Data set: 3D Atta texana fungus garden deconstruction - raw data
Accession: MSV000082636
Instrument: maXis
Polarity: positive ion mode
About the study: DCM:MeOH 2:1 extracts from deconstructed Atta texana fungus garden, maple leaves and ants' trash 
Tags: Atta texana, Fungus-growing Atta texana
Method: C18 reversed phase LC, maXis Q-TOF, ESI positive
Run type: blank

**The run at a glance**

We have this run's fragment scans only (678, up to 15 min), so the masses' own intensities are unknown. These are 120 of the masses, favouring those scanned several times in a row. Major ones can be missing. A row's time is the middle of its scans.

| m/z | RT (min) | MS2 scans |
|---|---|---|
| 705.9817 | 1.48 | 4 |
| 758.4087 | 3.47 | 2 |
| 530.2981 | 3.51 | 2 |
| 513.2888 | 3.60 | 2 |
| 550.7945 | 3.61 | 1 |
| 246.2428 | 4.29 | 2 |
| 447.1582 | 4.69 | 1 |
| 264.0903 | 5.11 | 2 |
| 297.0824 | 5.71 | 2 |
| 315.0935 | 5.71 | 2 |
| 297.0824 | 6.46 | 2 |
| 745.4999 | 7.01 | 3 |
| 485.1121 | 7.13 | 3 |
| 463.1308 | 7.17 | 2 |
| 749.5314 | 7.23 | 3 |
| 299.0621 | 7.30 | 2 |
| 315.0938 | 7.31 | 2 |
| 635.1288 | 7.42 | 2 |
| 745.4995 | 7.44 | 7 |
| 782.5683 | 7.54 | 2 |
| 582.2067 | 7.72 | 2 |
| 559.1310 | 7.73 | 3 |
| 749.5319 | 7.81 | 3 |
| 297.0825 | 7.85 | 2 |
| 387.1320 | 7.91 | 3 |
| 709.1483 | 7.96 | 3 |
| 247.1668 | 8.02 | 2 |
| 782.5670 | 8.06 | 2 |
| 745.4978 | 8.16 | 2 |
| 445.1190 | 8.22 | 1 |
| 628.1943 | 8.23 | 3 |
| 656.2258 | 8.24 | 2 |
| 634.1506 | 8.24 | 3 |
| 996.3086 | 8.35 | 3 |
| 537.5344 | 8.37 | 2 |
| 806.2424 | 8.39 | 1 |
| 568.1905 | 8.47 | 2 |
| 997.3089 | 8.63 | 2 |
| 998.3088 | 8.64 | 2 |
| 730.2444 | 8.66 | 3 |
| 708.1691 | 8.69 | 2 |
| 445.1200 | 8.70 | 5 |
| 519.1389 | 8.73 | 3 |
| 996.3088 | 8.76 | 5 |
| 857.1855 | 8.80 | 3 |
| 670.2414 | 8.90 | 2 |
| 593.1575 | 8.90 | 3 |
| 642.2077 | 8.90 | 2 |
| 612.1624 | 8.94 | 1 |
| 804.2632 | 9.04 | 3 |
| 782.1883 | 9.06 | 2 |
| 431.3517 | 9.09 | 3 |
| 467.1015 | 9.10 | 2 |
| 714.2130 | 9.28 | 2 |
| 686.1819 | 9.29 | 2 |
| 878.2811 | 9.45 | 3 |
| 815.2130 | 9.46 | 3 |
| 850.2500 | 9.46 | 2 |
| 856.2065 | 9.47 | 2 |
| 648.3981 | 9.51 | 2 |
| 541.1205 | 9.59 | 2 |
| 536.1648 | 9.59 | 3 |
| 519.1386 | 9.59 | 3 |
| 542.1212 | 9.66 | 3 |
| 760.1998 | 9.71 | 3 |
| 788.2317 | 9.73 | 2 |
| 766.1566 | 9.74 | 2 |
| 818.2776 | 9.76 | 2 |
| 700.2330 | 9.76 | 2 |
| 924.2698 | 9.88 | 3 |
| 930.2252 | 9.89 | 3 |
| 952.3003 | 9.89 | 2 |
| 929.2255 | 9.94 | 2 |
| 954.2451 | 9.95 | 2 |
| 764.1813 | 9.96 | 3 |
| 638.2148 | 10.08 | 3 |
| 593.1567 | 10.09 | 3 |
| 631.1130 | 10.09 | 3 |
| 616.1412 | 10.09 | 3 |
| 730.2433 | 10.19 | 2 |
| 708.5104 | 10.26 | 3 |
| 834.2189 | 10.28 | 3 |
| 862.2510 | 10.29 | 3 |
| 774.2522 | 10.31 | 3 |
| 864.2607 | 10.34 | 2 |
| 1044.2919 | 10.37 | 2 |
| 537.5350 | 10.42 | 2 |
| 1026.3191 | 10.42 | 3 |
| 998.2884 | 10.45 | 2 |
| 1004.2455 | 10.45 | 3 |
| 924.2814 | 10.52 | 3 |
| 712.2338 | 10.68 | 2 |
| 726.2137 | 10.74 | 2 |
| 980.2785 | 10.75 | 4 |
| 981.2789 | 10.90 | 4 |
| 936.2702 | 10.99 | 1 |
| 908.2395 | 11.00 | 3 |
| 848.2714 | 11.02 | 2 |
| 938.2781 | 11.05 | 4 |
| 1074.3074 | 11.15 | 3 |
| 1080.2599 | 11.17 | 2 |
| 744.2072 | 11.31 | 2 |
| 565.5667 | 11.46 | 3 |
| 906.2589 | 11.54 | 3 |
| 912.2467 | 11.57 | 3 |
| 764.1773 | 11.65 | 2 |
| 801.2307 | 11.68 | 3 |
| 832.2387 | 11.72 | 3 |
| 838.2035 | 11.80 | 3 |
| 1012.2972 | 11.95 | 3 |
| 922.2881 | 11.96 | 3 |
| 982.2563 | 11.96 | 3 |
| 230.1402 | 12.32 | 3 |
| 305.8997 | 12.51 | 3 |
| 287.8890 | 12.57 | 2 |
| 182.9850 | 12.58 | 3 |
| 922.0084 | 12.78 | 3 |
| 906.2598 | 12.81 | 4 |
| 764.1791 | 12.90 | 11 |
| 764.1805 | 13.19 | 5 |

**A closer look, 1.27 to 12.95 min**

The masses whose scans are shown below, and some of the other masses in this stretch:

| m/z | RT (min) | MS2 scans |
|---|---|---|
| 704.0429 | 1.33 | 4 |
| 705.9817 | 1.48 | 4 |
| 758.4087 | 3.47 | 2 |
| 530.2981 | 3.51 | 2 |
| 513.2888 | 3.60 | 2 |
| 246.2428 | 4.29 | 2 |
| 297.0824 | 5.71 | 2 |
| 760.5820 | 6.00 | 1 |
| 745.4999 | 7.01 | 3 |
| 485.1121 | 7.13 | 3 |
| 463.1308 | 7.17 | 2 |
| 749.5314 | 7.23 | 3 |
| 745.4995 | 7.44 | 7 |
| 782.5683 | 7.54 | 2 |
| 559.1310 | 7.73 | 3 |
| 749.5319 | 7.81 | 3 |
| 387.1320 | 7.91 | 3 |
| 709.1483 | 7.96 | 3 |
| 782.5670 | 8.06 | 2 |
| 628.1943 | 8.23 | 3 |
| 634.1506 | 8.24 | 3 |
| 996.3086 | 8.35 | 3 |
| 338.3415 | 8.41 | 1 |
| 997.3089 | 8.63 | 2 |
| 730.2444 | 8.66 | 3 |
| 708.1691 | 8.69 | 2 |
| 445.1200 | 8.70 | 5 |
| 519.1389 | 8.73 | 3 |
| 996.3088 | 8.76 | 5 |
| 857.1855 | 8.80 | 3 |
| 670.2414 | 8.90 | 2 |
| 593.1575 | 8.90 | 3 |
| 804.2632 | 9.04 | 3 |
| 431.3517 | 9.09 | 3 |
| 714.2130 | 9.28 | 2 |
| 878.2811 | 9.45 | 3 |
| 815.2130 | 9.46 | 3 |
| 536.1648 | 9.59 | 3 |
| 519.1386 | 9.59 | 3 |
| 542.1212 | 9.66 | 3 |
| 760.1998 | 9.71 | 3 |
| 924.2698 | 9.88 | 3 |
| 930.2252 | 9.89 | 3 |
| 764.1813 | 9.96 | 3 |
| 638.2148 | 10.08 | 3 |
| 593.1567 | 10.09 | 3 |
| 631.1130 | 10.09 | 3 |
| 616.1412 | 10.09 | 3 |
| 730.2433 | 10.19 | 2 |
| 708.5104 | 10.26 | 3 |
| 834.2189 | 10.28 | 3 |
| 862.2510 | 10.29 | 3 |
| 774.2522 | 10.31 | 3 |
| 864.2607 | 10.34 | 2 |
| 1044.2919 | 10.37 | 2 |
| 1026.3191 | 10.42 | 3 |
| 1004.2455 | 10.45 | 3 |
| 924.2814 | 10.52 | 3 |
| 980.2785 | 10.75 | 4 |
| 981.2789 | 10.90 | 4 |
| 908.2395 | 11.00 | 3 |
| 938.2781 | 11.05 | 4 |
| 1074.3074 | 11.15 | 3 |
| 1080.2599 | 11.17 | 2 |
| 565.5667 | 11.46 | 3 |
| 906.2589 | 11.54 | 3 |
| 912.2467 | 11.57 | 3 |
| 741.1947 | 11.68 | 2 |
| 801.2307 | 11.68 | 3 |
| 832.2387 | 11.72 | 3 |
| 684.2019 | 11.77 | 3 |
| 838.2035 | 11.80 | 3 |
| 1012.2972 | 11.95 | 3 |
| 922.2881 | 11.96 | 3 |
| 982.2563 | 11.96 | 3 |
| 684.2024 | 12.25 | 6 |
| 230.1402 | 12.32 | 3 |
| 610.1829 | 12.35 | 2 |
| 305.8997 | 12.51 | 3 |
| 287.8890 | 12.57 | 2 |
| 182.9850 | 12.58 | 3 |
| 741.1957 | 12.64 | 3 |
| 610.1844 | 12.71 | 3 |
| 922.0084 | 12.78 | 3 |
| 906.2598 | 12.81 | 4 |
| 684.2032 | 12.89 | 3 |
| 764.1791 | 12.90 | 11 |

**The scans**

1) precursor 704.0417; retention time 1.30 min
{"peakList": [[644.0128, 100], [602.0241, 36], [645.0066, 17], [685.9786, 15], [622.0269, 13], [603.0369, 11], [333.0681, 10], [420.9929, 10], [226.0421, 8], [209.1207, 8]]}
Best formula C19H21ClF3N3O20 as [M+H]+; not identified further.
Peak formulas, by exact mass:
645.0066 C17H17ClF3N2O19+
644.0128 C18H18ClF3NO19+
602.0241 C19H15F3NO18+
209.1207 C9H19ClFN2+

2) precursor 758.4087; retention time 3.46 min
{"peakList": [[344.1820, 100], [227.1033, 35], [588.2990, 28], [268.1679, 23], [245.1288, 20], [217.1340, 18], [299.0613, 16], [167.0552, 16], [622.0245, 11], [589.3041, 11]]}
Tentative composition C37H56N7O10+. A better scan would help confirm this.
Peak formulas, by exact mass:
588.2990 C24H42N7O10+
245.1288 C14H17N2O2+
217.1340 C13H17N2O+

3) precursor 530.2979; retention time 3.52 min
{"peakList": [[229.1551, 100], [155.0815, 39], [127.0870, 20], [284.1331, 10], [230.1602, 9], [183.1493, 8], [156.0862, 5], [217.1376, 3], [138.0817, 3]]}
Composition C27H40N5O6+; not identified further.
Peak formulas, by exact mass:
229.1551 C11H21N2O3+
183.1493 C10H19N2O+
155.0815 C7H11N2O2+
127.0870 C6H11N2O+

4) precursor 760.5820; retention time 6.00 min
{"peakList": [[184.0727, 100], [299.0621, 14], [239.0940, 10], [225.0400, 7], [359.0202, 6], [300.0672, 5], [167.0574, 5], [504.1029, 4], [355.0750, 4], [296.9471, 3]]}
Lipid: PC 34:1 (C42H82NO8P, [M+H]+).
Peak formulas, by exact mass:
239.0940 C15H13NO2+•
184.0727 C5H15NO4P+

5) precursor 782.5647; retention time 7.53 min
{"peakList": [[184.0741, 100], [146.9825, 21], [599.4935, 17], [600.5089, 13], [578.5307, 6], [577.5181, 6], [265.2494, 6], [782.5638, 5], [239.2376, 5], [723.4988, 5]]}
Composition C42H82NNaO8P+; not identified further.
Peak formulas, by exact mass:
782.5638 C42H82NNaO8P+ precursor
578.5307 C40H68NO+
265.2494 C16H34NaO+
239.2376 C16H31O+
146.9825 C2H5NaO4P+

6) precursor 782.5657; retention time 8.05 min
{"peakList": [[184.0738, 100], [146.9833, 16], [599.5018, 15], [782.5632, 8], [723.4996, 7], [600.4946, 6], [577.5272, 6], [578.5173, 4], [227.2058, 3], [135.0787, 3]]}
Composition C42H82NNaO8P+; not identified further.
Peak formulas, by exact mass:
782.5632 C42H82NNaO8P+ precursor
600.4946 C36H67NNaO4+
146.9833 C4H4O4P+

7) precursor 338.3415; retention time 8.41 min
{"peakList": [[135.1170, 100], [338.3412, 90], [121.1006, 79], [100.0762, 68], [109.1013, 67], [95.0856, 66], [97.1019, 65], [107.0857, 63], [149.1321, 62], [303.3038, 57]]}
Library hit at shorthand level: FA 22:1 amide | C22H43NO | [M+H]+.
Peak formulas, by exact mass:
338.3412 C22H44NO+ precursor
303.3038 C22H39+
149.1321 C11H17+
135.1170 C10H15+
121.1006 C9H13+
109.1013 C8H13+
107.0857 C8H11+
100.0762 C5H10NO+
97.1019 C7H13+
95.0856 C7H11+

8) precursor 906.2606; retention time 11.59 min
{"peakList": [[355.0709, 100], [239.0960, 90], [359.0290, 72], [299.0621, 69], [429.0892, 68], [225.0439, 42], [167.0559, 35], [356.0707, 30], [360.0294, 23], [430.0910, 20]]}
Reads as siloxane background ion.

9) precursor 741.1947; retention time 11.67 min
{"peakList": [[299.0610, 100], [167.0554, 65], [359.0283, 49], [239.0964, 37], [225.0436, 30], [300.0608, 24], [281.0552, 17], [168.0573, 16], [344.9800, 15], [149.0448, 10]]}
Reads as siloxane background ion.

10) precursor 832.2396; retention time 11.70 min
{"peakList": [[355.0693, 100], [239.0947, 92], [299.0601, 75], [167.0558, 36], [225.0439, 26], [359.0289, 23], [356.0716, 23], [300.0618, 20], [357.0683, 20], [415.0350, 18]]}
Reads as siloxane background ion.

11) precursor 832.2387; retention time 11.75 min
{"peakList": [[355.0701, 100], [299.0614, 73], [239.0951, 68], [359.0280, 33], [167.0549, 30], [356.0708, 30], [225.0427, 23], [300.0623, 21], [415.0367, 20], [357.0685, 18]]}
Reads as siloxane background ion.

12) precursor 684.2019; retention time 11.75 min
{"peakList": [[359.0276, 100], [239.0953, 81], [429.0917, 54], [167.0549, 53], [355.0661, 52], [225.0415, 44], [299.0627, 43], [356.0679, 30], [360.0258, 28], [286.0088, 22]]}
Reads as siloxane background ion.

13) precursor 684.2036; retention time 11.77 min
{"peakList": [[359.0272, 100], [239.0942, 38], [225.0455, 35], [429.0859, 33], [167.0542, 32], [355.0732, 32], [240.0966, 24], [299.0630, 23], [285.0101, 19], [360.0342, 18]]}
Reads as siloxane background ion.

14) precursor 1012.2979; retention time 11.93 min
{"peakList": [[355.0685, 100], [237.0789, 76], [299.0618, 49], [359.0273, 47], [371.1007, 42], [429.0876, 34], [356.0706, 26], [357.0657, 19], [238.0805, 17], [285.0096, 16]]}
Reads as siloxane background ion.

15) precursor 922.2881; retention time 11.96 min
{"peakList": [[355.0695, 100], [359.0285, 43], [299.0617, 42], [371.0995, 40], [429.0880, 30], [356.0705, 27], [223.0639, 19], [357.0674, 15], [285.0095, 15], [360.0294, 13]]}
Reads as siloxane background ion.

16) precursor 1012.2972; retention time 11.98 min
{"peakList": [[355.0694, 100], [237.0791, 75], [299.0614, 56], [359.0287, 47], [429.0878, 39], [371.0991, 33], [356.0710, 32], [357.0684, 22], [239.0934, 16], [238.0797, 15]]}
Reads as siloxane background ion.

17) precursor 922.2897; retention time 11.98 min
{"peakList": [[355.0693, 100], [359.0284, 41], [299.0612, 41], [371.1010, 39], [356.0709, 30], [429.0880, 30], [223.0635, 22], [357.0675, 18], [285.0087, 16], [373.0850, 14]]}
Reads as siloxane background ion.

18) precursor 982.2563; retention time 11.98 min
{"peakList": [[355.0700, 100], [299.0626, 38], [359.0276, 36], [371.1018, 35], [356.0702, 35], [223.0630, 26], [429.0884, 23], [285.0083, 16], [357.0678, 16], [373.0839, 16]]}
Reads as siloxane background ion.

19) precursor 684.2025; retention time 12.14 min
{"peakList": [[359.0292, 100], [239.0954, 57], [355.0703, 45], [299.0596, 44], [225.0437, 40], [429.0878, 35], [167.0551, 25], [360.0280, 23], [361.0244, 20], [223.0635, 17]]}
Reads as siloxane background ion.

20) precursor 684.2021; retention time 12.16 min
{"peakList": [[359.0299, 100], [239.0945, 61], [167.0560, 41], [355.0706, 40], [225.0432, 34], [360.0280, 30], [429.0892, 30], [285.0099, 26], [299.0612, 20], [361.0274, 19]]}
Reads as siloxane background ion.

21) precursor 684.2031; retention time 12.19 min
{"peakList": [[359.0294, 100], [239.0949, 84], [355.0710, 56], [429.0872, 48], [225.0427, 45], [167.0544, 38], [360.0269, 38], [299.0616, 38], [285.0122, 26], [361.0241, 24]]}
Reads as siloxane background ion.

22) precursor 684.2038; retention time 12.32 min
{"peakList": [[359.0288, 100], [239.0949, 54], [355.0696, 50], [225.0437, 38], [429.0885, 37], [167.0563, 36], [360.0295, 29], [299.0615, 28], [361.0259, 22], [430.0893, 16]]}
Reads as siloxane background ion.

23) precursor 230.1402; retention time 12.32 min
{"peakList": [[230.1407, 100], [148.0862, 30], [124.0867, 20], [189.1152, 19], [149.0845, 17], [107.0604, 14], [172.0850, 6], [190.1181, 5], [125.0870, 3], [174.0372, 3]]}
Composition C12H16N5+; not identified further. A better scan would help confirm this.
Peak formulas, by exact mass:
230.1407 C12H16N5+ precursor
148.0862 C8H10N3+
124.0867 C6H10N3+
107.0604 C6H7N2+

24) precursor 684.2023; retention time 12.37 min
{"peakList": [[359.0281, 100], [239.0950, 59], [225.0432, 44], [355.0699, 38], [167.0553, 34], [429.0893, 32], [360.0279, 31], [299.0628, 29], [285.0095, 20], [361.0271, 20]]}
Reads as siloxane background ion.

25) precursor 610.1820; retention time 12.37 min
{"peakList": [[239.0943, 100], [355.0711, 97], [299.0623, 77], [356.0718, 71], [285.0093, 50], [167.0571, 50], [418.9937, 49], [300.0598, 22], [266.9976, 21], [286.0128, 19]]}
Reads as siloxane background ion.

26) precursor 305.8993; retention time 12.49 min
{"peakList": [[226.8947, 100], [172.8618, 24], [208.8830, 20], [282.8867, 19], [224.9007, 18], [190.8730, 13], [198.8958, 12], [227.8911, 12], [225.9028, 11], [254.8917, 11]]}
Reads as inorganic or metal-containing ion.

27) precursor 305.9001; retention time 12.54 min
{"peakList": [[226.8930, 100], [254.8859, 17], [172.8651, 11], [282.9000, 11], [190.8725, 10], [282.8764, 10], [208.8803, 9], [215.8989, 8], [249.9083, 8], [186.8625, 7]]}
Reads as inorganic or metal-containing ion.

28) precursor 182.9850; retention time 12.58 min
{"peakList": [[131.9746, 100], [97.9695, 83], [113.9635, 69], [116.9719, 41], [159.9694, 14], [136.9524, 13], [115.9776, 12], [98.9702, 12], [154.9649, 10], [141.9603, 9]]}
Reads as inorganic or metal-containing ion.

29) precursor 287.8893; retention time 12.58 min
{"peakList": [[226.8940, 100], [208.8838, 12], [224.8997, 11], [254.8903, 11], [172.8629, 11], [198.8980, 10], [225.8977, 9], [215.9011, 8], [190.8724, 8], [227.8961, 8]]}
Reads as inorganic or metal-containing ion.

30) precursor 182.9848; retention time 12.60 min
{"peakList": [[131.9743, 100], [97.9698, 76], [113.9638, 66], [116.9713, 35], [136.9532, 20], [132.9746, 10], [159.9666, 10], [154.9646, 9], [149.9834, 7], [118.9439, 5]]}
Reads as inorganic or metal-containing ion.

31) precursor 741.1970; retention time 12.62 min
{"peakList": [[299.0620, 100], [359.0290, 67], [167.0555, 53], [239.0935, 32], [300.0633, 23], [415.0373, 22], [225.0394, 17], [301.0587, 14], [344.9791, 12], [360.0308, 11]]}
Reads as siloxane background ion.

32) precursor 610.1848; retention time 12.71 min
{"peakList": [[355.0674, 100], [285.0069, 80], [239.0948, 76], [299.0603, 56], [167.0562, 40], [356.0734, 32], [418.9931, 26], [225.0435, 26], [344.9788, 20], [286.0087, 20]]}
Reads as siloxane background ion.

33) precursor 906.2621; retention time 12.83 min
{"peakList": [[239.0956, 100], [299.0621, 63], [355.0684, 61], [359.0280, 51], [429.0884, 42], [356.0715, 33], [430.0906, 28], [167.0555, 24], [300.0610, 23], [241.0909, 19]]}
Reads as siloxane background ion.

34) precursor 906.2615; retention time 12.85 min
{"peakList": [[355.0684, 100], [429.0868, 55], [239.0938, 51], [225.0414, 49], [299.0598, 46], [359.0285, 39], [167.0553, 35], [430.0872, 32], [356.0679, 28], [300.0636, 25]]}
Reads as siloxane background ion. A better scan would help confirm this.

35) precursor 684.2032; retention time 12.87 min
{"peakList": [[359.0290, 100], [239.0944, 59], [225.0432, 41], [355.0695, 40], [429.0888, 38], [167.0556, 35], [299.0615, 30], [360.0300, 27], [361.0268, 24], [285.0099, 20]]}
Reads as siloxane background ion.

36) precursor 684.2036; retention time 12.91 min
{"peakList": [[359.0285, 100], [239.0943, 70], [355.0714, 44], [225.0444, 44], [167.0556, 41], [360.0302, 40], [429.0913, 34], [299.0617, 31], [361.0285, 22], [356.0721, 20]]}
Reads as siloxane background ion.

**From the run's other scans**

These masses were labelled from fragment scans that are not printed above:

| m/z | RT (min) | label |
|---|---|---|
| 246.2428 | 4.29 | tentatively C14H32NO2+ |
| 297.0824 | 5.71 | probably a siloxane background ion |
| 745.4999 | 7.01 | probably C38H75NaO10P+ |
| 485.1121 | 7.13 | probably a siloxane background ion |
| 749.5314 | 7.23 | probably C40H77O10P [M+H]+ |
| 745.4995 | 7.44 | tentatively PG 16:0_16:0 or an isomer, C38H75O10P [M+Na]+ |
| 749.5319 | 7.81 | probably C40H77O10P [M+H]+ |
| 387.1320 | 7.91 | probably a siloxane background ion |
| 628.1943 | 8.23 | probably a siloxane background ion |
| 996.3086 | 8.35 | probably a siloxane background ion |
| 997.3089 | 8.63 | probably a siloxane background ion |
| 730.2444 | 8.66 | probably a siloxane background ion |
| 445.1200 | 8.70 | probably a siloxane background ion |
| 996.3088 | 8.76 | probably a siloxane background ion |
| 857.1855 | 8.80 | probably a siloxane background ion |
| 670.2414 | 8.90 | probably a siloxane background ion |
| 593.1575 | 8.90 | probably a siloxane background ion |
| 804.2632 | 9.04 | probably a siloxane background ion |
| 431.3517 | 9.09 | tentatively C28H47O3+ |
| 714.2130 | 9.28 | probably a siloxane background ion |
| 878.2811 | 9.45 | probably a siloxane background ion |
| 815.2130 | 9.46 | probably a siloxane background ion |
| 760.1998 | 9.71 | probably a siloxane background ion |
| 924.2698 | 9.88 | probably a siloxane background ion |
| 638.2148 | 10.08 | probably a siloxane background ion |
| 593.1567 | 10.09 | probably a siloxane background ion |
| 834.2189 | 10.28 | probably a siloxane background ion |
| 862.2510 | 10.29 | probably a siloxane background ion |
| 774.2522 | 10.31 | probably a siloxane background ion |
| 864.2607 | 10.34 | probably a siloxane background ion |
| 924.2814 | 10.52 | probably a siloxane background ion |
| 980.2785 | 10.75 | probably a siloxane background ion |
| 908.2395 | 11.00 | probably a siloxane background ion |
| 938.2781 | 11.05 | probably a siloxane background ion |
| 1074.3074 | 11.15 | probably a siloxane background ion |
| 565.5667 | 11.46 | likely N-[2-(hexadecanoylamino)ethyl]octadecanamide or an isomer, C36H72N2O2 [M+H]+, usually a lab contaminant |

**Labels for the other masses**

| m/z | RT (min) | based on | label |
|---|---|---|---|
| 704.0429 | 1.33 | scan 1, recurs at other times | probably C19H21ClF3N3O20 [M+H]+ (perhaps background, or a peak's tail) |
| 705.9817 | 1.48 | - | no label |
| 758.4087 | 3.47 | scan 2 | tentatively C37H56N7O10+ |
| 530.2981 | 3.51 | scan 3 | C27H40N5O6+ |
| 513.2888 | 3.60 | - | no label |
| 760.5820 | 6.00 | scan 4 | PC 34:1, C42H82NO8P [M+H]+ |
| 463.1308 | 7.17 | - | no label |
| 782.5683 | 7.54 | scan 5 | C42H82NNaO8P+ |
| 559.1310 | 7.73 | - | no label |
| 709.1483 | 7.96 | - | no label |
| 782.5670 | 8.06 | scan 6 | C42H82NNaO8P+ |
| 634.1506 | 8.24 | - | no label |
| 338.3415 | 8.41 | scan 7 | putatively FA 22:1 amide, C22H43NO [M+H]+, usually a lab contaminant |
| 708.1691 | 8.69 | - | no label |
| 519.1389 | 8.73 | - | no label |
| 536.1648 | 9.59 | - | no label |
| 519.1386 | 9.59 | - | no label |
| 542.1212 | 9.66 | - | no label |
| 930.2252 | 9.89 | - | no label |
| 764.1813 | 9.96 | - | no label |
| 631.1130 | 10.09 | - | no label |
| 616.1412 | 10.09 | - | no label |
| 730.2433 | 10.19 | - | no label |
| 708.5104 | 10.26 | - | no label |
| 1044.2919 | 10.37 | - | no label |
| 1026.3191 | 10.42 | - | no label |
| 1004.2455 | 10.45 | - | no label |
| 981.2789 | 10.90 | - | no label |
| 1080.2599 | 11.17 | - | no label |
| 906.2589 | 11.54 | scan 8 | probably a siloxane background ion |
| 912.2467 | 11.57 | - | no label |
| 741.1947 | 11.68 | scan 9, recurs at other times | probably a siloxane background ion (perhaps background, or a peak's tail) |
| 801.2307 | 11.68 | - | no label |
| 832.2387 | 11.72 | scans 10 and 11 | probably a siloxane background ion |
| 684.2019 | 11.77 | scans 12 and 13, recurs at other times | probably a siloxane background ion (perhaps background, or a peak's tail) |
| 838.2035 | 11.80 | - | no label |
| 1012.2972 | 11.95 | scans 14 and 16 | probably a siloxane background ion |
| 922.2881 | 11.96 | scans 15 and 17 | probably a siloxane background ion |
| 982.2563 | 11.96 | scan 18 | probably a siloxane background ion |
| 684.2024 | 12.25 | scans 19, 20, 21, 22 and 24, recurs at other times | probably a siloxane background ion (perhaps background, or a peak's tail) |
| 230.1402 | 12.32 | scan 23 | probably C12H16N5+ |
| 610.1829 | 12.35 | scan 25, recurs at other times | probably a siloxane background ion (perhaps background, or a peak's tail) |
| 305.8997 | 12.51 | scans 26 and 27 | probably an inorganic or metal-containing ion |
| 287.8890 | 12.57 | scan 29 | probably an inorganic or metal-containing ion |
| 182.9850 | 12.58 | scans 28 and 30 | probably an inorganic or metal-containing ion |
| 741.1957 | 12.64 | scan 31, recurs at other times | probably a siloxane background ion (perhaps background, or a peak's tail) |
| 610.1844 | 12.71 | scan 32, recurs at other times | probably a siloxane background ion (perhaps background, or a peak's tail) |
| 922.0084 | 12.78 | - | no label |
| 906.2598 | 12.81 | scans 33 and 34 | probably a siloxane background ion |
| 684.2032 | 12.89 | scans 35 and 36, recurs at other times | probably a siloxane background ion (perhaps background, or a peak's tail) |
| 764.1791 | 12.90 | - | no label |